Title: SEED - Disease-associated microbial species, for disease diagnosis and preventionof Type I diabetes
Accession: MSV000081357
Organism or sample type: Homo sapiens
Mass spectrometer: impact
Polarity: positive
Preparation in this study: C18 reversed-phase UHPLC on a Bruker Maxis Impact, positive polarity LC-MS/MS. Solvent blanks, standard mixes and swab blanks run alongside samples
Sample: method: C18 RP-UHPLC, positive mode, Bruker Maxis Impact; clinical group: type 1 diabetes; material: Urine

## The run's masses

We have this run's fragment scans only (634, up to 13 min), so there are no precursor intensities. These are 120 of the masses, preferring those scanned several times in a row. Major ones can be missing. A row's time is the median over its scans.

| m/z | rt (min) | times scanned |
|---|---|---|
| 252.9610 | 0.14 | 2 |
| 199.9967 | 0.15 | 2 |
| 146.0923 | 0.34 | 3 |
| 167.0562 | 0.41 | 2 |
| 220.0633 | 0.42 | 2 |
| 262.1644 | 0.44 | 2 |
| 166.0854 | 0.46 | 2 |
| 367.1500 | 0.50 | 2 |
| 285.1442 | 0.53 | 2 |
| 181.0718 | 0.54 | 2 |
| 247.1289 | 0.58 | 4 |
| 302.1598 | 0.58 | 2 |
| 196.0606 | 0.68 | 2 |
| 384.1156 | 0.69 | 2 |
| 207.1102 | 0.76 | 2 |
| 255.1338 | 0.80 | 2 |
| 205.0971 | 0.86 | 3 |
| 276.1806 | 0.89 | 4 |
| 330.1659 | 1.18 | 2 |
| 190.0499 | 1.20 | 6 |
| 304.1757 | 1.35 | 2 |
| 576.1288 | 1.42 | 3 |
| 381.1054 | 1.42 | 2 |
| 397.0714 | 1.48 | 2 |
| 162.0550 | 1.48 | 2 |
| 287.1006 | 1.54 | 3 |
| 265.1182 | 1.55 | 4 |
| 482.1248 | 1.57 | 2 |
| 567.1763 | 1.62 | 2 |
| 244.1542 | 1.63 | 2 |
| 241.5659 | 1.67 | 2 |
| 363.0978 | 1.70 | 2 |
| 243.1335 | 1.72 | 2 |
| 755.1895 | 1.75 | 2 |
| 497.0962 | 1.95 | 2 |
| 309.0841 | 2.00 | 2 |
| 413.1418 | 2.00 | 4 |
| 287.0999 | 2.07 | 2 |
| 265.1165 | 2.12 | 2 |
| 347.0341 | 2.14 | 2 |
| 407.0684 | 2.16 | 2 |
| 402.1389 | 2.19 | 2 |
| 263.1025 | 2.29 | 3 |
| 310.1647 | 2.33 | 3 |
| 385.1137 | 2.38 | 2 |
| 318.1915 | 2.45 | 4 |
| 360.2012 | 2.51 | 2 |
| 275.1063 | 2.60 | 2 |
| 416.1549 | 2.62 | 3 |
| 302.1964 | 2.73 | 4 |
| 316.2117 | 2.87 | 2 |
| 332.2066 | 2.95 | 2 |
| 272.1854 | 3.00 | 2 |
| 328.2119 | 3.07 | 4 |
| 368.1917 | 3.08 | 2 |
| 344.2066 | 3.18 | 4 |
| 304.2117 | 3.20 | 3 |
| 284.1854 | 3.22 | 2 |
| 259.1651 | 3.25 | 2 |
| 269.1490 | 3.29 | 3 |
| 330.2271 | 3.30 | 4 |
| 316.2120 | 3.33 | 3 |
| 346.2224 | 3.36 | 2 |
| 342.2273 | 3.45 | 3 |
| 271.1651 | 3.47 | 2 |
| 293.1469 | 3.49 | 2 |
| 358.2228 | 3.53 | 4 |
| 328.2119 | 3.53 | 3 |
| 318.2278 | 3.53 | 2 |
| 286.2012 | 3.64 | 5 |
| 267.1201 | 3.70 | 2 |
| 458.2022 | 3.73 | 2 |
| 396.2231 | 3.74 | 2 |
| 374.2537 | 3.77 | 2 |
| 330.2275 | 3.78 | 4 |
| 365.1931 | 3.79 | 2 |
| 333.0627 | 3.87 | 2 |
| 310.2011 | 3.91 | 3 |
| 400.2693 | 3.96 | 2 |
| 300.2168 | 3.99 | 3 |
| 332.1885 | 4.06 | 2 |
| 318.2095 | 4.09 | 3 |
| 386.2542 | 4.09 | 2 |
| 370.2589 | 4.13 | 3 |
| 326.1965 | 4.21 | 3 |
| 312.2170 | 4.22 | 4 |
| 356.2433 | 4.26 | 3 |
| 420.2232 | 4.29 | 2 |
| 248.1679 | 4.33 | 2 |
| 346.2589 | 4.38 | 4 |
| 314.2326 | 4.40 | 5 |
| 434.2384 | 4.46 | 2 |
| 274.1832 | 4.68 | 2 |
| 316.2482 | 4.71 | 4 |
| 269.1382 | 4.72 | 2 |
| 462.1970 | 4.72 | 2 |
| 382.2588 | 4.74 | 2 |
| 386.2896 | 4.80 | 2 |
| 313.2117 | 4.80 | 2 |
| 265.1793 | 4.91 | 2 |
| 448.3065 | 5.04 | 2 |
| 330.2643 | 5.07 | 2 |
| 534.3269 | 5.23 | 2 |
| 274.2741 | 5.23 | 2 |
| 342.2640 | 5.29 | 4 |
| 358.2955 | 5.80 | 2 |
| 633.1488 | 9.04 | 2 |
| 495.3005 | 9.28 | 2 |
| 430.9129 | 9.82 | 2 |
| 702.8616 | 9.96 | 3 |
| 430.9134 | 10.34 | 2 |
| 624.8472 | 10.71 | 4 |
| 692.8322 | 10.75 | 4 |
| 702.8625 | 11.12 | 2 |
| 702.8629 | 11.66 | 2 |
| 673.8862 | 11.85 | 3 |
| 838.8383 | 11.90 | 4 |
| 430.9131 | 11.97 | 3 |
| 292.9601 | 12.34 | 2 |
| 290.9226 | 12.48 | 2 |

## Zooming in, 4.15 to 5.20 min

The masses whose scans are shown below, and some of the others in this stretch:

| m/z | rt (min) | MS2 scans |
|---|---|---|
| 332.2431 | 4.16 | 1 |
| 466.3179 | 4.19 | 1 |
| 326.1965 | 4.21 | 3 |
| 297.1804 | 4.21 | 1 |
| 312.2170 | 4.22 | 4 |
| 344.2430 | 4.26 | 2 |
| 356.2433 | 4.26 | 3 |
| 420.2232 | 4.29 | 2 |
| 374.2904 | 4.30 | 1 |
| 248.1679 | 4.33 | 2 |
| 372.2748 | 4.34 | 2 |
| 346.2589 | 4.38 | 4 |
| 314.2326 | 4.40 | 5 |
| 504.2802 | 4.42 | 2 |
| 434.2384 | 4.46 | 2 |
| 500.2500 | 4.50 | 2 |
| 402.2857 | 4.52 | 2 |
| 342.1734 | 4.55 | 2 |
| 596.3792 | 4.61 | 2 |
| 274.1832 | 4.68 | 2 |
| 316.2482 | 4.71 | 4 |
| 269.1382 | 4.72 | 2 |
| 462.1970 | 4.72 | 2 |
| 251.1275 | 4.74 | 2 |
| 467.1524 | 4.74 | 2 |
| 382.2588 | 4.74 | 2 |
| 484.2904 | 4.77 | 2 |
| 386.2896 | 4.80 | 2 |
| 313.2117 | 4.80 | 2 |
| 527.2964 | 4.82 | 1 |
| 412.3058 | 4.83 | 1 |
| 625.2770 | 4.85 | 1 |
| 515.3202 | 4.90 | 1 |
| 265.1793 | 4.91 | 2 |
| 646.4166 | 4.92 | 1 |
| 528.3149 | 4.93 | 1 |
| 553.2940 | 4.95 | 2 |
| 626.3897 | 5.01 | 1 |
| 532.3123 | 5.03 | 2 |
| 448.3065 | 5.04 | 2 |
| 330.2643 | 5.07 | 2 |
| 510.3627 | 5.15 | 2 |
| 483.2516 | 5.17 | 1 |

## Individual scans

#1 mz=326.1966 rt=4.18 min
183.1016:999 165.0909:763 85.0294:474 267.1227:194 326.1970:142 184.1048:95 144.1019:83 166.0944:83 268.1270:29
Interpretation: CAR 10:3;O, C17H27NO5, [M+H]+; acylcarnitine by its class-specific fragments.
Peak formulas, by exact mass: 85.0294 C4H5O2+; 144.1019 C7H14NO2+; 165.0909 C10H13O2+; 183.1016 C10H15O3+; 267.1227 C14H19O5+ (C3H9N lost); 326.1970 C17H28NO5+ (precursor)

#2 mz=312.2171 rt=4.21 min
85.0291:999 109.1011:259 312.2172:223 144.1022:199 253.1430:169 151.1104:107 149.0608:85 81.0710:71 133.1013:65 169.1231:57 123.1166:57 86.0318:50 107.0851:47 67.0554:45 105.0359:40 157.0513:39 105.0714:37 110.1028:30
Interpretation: Level 3: CAR 10:2 | C17H29NO4 | [M+H]+.
Peak formulas, by exact mass: 81.0710 C6H9+; 85.0291 C4H5O2+; 107.0851 C8H11+; 109.1011 C8H13+; 123.1166 C9H15+; 133.1013 C10H13+; 144.1022 C7H14NO2+; 149.0608 C9H9O2+; 169.1231 C10H17O2+; 253.1430 C14H21O4+ (C3H9N lost); 312.2172 C17H30NO4+ (precursor)

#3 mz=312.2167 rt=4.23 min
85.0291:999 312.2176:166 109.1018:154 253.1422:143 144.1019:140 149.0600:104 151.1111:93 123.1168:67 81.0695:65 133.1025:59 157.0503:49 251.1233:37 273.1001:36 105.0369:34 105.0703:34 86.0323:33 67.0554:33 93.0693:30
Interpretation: Level 3: CAR 10:2 | C17H29NO4 | [M+H]+.
Peak formulas, by exact mass: 81.0695 C6H9+; 85.0291 C4H5O2+; 109.1018 C8H13+; 123.1168 C9H15+; 144.1019 C7H14NO2+; 149.0600 C9H9O2+; 151.1111 C10H15O+; 157.0503 C7H9O4+; 312.2176 C17H30NO4+ (precursor)

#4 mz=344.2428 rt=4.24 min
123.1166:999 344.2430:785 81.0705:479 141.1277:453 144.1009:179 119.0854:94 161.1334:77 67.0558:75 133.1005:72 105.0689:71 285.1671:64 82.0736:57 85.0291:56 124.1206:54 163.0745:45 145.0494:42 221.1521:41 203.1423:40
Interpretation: Composition C18H34NO5+; not identified further. Estimated probability 0.99.
Peak formulas, by exact mass: 81.0705 C6H9+; 85.0291 C4H5O2+; 119.0854 C9H11+; 123.1166 C9H15+; 133.1005 C10H13+; 141.1277 C9H17O+; 145.0494 C6H9O4+; 161.1334 C12H17+; 344.2430 C18H34NO5+ (precursor)

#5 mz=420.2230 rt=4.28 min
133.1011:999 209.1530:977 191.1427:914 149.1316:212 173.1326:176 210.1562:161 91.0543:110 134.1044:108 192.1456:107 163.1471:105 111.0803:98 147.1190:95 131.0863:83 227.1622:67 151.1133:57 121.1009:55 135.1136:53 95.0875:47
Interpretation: Ion C19H34NO9+, likely [M+NH4]+ of C19H30O9; structure open. Estimated probability 0.97.
Peak formulas, by exact mass: 91.0543 C7H7+; 111.0803 C7H11O+; 121.1009 C9H13+; 131.0863 C10H11+; 133.1011 C10H13+; 173.1326 C13H17+; 191.1427 C13H19O+

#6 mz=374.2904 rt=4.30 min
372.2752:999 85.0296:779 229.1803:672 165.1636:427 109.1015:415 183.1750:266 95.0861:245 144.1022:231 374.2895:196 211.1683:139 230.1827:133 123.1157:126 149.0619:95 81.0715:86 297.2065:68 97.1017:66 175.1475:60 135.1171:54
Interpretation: [M+H]+ of CAR 13:0;O, C20H39NO5 (rule-based lipid annotation).
Peak formulas, by exact mass: 95.0861 C7H11+; 97.1017 C7H13+; 109.1015 C8H13+; 135.1171 C10H15+; 144.1022 C7H14NO2+; 165.1636 C12H21+; 175.1475 C13H19+; 183.1750 C12H23O+; 229.1803 C13H25O3+; 297.2065 C17H29O4+; 374.2895 C20H40NO5+ (precursor)

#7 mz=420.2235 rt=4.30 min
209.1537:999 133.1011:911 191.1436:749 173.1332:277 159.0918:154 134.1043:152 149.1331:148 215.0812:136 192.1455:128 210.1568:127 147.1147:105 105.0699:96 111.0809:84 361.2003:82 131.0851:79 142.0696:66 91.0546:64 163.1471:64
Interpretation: Ion C19H34NO9+, likely [M+NH4]+ of C19H30O9; structure open. Estimated probability 0.94.
Peak formulas, by exact mass: 91.0546 C7H7+; 105.0699 C8H9+; 111.0809 C7H11O+; 131.0851 C10H11+; 133.1011 C10H13+; 149.1331 C11H17+; 173.1332 C13H17+; 191.1436 C13H19O+; 209.1537 C13H21O2+

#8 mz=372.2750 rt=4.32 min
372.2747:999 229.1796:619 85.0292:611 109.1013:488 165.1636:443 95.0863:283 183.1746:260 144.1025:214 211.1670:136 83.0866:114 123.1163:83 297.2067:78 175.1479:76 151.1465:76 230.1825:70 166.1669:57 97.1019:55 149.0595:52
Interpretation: Lipid: CAR 13:1;O (C20H37NO5, [M+H]+).
Peak formulas, by exact mass: 83.0866 C6H11+; 85.0292 C4H5O2+; 95.0863 C7H11+; 97.1019 C7H13+; 109.1013 C8H13+; 123.1163 C9H15+; 144.1025 C7H14NO2+; 149.0595 C9H9O2+; 165.1636 C12H21+; 175.1479 C13H19+; 183.1746 C12H23O+; 229.1796 C13H25O3+; 297.2067 C17H29O4+ (C3H9NO lost); 372.2747 C20H38NO5+ (precursor)

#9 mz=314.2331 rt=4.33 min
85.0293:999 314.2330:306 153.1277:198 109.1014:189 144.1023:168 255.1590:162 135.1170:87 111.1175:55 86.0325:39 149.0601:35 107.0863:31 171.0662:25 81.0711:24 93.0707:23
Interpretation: CAR 10:1, C17H31NO4, [M+H]+; acylcarnitine by its class-specific fragments.
Peak formulas, by exact mass: 85.0293 C4H5O2+; 109.1014 C8H13+; 111.1175 C8H15+; 135.1170 C10H15+; 144.1023 C7H14NO2+; 153.1277 C10H17O+; 255.1590 C14H23O4+ (C3H9N lost); 314.2330 C17H32NO4+ (precursor)

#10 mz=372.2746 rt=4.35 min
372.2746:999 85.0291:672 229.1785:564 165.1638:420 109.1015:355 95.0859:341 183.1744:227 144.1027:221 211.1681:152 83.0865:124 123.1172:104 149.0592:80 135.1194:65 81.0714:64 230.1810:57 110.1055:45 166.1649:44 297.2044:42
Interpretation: CAR 13:1;O, C20H37NO5, [M+H]+; acylcarnitine by its class-specific fragments.
Peak formulas, by exact mass: 83.0865 C6H11+; 85.0291 C4H5O2+; 95.0859 C7H11+; 109.1015 C8H13+; 123.1172 C9H15+; 144.1027 C7H14NO2+; 149.0592 C9H9O2+; 165.1638 C12H21+; 183.1744 C12H23O+; 372.2746 C20H38NO5+ (precursor)

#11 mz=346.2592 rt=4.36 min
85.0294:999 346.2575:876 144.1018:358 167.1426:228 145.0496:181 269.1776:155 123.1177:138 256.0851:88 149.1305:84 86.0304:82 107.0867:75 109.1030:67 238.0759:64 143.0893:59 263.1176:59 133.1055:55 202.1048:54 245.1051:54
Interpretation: Level 3: CAR 11:0;O | C18H35NO5 | [M+H]+.
Peak formulas, by exact mass: 85.0294 C4H5O2+; 107.0867 C8H11+; 123.1177 C9H15+; 144.1018 C7H14NO2+; 145.0496 C6H9O4+; 167.1426 C11H19O+; 346.2575 C18H36NO5+ (precursor)

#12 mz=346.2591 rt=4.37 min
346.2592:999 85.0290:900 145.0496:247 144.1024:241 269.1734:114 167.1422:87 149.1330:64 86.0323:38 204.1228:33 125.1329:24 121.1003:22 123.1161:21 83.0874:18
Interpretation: [M+H]+ of CAR 11:0;O, C18H35NO5 (rule-based lipid annotation).
Peak formulas, by exact mass: 85.0290 C4H5O2+; 144.1024 C7H14NO2+; 145.0496 C6H9O4+; 149.1330 C11H17+; 346.2592 C18H36NO5+ (precursor)

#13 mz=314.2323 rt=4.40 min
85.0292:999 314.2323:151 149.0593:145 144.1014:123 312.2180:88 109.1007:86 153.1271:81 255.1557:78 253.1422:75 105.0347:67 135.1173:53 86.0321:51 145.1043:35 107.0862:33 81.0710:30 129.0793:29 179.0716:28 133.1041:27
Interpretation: Composition C17H32NO4+; not identified further. Estimated probability 1.00. Class: Fatty Acyls.
Peak formulas, by exact mass: 85.0292 C4H5O2+; 105.0347 C7H5O+; 109.1007 C8H13+; 135.1173 C10H15+; 144.1014 C7H14NO2+; 149.0593 C9H9O2+; 153.1271 C10H17O+; 314.2323 C17H32NO4+ (precursor)

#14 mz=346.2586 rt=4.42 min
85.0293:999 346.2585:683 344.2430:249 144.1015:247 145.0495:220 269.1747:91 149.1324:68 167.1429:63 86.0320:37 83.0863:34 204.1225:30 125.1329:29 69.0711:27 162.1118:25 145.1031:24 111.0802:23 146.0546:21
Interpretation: Level 3: CAR 11:0;O | C18H35NO5 | [M+H]+.
Peak formulas, by exact mass: 85.0293 C4H5O2+; 144.1015 C7H14NO2+; 145.0495 C6H9O4+; 149.1324 C11H17+; 167.1429 C11H19O+; 269.1747 C15H25O4+; 346.2585 C18H36NO5+ (precursor)

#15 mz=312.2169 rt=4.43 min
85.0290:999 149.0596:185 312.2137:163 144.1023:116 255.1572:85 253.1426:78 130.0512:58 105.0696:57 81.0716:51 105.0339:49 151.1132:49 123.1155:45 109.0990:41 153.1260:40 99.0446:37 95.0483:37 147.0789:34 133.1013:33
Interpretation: [M+H]+ of CAR 10:2, C17H29NO4 (rule-based lipid annotation).
Peak formulas, by exact mass: 85.0290 C4H5O2+; 105.0339 C7H5O+; 105.0696 C8H9+; 144.1023 C7H14NO2+; 149.0596 C9H9O2+

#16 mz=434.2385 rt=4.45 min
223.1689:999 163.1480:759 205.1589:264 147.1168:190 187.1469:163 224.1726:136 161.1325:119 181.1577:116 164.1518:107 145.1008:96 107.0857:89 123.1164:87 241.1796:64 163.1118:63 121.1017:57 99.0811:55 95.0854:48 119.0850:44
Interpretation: Ion C20H36NO9+, likely [M+NH4]+ of C20H32O9; structure open. Estimated probability 0.98.
Peak formulas, by exact mass: 95.0854 C7H11+; 99.0811 C6H11O+; 107.0857 C8H11+; 119.0850 C9H11+; 121.1017 C9H13+; 123.1164 C9H15+; 145.1008 C11H13+; 147.1168 C11H15+; 161.1325 C12H17+; 163.1118 C11H15O+; 163.1480 C12H19+; 205.1589 C14H21O+; 223.1689 C14H23O2+; 241.1796 C14H25O3+

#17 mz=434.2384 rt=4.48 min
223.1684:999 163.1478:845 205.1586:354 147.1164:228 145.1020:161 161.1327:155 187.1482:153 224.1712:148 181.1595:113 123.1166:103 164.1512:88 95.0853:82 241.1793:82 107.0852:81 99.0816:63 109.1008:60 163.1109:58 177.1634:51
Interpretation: Ion C20H36NO9+, likely [M+NH4]+ of C20H32O9; structure open. Estimated probability 0.98.
Peak formulas, by exact mass: 95.0853 C7H11+; 99.0816 C6H11O+; 107.0852 C8H11+; 109.1008 C8H13+; 123.1166 C9H15+; 145.1020 C11H13+; 147.1164 C11H15+; 161.1327 C12H17+; 163.1478 C12H19+; 177.1634 C13H21+; 181.1595 C12H21O+; 187.1482 C14H19+; 205.1586 C14H21O+

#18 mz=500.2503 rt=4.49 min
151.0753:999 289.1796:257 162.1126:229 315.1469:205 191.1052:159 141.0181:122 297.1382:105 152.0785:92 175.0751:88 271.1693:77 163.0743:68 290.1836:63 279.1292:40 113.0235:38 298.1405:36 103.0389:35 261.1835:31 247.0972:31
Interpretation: Composition C24H38NO10+; not identified further. Estimated probability 0.99.
Peak formulas, by exact mass: 141.0181 C6H5O4+; 151.0753 C9H11O2+; 162.1126 C7H16NO3+; 175.0751 C11H11O2+; 271.1693 C18H23O2+; 289.1796 C18H25O3+

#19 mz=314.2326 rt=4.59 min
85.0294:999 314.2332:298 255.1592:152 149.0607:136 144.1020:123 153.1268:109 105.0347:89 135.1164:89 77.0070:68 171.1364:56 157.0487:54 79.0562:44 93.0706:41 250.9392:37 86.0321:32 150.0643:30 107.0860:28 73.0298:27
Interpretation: CAR 10:1, C17H31NO4, [M+H]+; acylcarnitine by its class-specific fragments.
Peak formulas, by exact mass: 85.0294 C4H5O2+; 93.0706 C7H9+; 105.0347 C7H5O+; 135.1164 C10H15+; 144.1020 C7H14NO2+; 149.0607 C9H9O2+; 153.1268 C10H17O+; 255.1592 C14H23O4+ (C3H9N lost); 314.2332 C17H32NO4+ (precursor)

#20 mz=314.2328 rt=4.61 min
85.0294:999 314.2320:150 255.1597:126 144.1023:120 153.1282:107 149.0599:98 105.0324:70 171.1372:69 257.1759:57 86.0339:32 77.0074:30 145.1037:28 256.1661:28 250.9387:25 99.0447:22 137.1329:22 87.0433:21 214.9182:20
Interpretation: [M+H]+ of CAR 10:1, C17H31NO4 (rule-based lipid annotation).
Peak formulas, by exact mass: 85.0294 C4H5O2+; 144.1023 C7H14NO2+; 149.0599 C9H9O2+; 153.1282 C10H17O+; 255.1597 C14H23O4+ (C3H9N lost); 257.1759 C14H25O4+ (C3H7N lost); 314.2320 C17H32NO4+ (precursor)

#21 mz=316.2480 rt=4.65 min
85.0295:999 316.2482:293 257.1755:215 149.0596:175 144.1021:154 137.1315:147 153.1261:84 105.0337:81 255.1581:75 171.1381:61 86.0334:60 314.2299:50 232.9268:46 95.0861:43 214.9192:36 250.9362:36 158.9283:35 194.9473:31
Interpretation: [M+H]+ of CAR 10:0, C17H33NO4 (rule-based lipid annotation).
Peak formulas, by exact mass: 85.0295 C4H5O2+; 95.0861 C7H11+; 105.0337 C7H5O+; 144.1021 C7H14NO2+; 149.0596 C9H9O2+; 171.1381 C10H19O2+; 257.1755 C14H25O4+ (C3H9N lost); 316.2482 C17H34NO4+ (precursor)

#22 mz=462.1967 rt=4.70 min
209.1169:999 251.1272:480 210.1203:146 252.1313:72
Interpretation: Ion C20H32NO11+, likely [M+NH4]+ of C20H28O11; structure open. Estimated probability 0.99.
Peak formulas, by exact mass: 209.1169 C12H17O3+

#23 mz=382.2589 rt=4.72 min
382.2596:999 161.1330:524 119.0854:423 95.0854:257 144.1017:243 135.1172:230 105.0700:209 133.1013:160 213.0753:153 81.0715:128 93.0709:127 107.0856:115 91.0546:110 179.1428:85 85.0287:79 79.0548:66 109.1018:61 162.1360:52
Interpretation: Composition C21H36NO5+; not identified further. Estimated probability 0.99.
Peak formulas, by exact mass: 79.0548 C6H7+; 85.0287 C4H5O2+; 91.0546 C7H7+; 93.0709 C7H9+; 95.0854 C7H11+; 105.0700 C8H9+; 107.0856 C8H11+; 109.1018 C8H13+; 119.0854 C9H11+; 133.1013 C10H13+; 135.1172 C10H15+; 144.1017 C7H14NO2+; 161.1330 C12H17+; 179.1428 C12H19O+; 213.0753 C10H13O5+; 382.2596 C21H36NO5+ (precursor)

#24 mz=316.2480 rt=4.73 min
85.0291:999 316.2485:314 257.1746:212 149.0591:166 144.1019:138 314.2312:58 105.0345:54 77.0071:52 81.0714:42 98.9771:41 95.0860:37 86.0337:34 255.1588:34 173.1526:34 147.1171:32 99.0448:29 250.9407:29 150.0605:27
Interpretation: Fragments are those of a acylcarnitine. Mass fits CAR 10:0, C17H33NO4, as [M+H]+.
Peak formulas, by exact mass: 85.0291 C4H5O2+; 105.0345 C7H5O+; 144.1019 C7H14NO2+; 149.0591 C9H9O2+; 257.1746 C14H25O4+ (C3H9N lost); 316.2485 C17H34NO4+ (precursor)

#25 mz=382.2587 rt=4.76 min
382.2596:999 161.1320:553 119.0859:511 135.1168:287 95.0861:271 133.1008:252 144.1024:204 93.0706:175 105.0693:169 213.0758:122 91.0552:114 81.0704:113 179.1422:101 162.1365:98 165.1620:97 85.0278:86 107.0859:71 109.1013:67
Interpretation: Composition C21H36NO5+; not identified further. Estimated probability 0.99.
Peak formulas, by exact mass: 81.0704 C6H9+; 85.0278 C4H5O2+; 91.0552 C7H7+; 93.0706 C7H9+; 95.0861 C7H11+; 105.0693 C8H9+; 107.0859 C8H11+; 109.1013 C8H13+; 119.0859 C9H11+; 133.1008 C10H13+; 135.1168 C10H15+; 144.1024 C7H14NO2+; 161.1320 C12H17+; 213.0758 C10H13O5+; 382.2596 C21H36NO5+ (precursor)

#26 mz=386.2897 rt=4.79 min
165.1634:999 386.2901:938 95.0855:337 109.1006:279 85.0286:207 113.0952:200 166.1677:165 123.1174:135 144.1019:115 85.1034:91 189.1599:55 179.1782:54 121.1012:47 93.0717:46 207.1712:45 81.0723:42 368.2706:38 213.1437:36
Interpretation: Tentatively the lipid CAR 14:1;O (C21H39NO5, [M+H]+). Estimated probability 0.70.
Peak formulas, by exact mass: 85.0286 C4H5O2+; 95.0855 C7H11+; 109.1006 C8H13+; 121.1012 C9H13+; 123.1174 C9H15+; 144.1019 C7H14NO2+; 165.1634 C12H21+; 386.2901 C21H40NO5+ (precursor)

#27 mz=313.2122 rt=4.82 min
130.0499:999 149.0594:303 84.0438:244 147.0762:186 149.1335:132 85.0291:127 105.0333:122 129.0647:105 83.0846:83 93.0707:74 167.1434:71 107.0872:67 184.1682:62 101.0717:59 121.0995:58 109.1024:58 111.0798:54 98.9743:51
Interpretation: Composition C16H29N2O4+; not identified further. Estimated probability 1.00. Class: Carboxylic acids and derivatives.
Peak formulas, by exact mass: 84.0438 C4H6NO+; 85.0291 C4H5O2+; 93.0707 C7H9+; 101.0717 C4H9N2O+; 105.0333 C7H5O+; 109.1024 C8H13+; 111.0798 C7H11O+; 130.0499 C5H8NO3+; 147.0762 C5H11N2O3+; 149.0594 C9H9O2+; 149.1335 C11H17+; 167.1434 C11H19O+

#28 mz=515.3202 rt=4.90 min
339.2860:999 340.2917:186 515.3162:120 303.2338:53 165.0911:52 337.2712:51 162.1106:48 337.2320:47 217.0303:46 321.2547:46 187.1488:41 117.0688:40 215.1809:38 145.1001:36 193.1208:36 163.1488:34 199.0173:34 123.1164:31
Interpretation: Ion C25H48NaO9+, likely [M+Na]+ of C25H48O9; structure open.

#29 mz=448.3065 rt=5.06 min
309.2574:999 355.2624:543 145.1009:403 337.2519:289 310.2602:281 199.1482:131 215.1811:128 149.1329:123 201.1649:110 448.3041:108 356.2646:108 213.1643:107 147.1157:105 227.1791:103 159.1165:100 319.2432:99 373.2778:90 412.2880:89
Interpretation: Composition C26H42NO5+; not identified further. Estimated probability 1.00.
Peak formulas, by exact mass: 145.1009 C11H13+; 149.1329 C11H17+; 159.1165 C12H15+; 199.1482 C15H19+; 201.1649 C15H21+; 213.1643 C16H21+; 227.1791 C17H23+; 309.2574 C23H33+; 319.2432 C24H31+; 337.2519 C24H33O+; 355.2624 C24H35O2+ (C2H7NO3 lost); 448.3041 C26H42NO5+ (precursor)

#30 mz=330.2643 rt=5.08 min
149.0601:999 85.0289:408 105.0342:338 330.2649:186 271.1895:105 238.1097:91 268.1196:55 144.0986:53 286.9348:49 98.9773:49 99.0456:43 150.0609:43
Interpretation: Composition C18H36NO4+; not identified further. Estimated probability 0.98. Class: Fatty Acyls.
Peak formulas, by exact mass: 85.0289 C4H5O2+; 105.0342 C7H5O+; 149.0601 C9H9O2+; 330.2649 C18H36NO4+ (precursor)

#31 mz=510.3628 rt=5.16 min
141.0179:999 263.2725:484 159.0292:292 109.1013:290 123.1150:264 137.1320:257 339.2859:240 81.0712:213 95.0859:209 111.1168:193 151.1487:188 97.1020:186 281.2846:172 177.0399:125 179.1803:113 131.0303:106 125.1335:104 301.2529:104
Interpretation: Ion formula probably C25H52NO9+. Estimated probability 0.70.
Peak formulas, by exact mass: 95.0859 C7H11+; 97.1020 C7H13+; 109.1013 C8H13+; 111.1168 C8H15+; 125.1335 C9H17+; 137.1320 C10H17+; 141.0179 C6H5O4+; 151.1487 C11H19+; 159.0292 C6H7O5+; 177.0399 C6H9O6+; 179.1803 C13H23+; 281.2846 C19H37O+

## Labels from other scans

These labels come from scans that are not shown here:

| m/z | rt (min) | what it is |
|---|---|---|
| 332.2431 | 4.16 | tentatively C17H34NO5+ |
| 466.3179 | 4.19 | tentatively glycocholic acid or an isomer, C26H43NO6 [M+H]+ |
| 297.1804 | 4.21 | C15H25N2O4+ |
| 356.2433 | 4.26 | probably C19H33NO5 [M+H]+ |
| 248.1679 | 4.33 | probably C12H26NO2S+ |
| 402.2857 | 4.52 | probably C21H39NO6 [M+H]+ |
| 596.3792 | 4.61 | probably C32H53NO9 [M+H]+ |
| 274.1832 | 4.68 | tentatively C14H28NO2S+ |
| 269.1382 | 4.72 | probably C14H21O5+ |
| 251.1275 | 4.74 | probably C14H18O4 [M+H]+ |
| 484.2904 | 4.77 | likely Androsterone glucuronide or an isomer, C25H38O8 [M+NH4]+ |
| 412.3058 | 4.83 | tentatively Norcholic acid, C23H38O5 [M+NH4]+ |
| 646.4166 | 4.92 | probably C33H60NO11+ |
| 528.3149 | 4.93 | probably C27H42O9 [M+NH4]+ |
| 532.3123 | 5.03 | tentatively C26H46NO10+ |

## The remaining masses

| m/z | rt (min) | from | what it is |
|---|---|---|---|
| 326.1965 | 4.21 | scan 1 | CAR 10:3;O, C17H27NO5 [M+H]+ |
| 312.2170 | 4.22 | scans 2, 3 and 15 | CAR 10:2, C17H29NO4 [M+H]+ |
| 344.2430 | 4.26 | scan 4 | C18H34NO5+ |
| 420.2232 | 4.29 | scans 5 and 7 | probably C19H30O9 [M+NH4]+ |
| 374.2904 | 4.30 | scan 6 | CAR 13:0;O, C20H39NO5 [M+H]+ |
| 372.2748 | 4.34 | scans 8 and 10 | CAR 13:1;O, C20H37NO5 [M+H]+ |
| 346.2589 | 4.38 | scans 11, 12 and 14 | CAR 11:0;O, C18H35NO5 [M+H]+ |
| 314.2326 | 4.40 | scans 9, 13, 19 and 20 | CAR 10:1, C17H31NO4 [M+H]+ |
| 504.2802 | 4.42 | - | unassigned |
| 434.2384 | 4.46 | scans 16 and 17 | probably C20H32O9 [M+NH4]+ |
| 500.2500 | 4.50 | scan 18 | C24H38NO10+ |
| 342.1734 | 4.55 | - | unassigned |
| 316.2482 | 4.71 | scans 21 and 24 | CAR 10:0, C17H33NO4 [M+H]+ |
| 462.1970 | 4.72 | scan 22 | probably C20H28O11 [M+NH4]+ |
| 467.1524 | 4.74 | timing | probably [M+Na]+ of the molecule that gives 462.1970 (C20H28O11) |
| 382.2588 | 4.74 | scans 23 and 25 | C21H36NO5+ |
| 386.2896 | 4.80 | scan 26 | tentatively CAR 14:1;O, C21H39NO5 [M+H]+ |
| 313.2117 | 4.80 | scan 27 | C16H29N2O4+ |
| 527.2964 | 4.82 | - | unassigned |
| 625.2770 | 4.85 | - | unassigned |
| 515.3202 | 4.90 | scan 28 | probably C25H48O9 [M+Na]+ |
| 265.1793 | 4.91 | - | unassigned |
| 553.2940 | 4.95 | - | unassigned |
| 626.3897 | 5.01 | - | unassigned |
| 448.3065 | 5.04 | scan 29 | C26H42NO5+ |
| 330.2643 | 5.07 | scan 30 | C18H36NO4+ |
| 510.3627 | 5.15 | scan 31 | tentatively C25H52NO9+ |
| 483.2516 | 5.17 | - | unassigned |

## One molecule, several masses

- At 4.72 min, 2 masses probably come from one molecule, C20H28O11: 462.1970 [M+NH4]+ and 467.1524 [M+Na]+.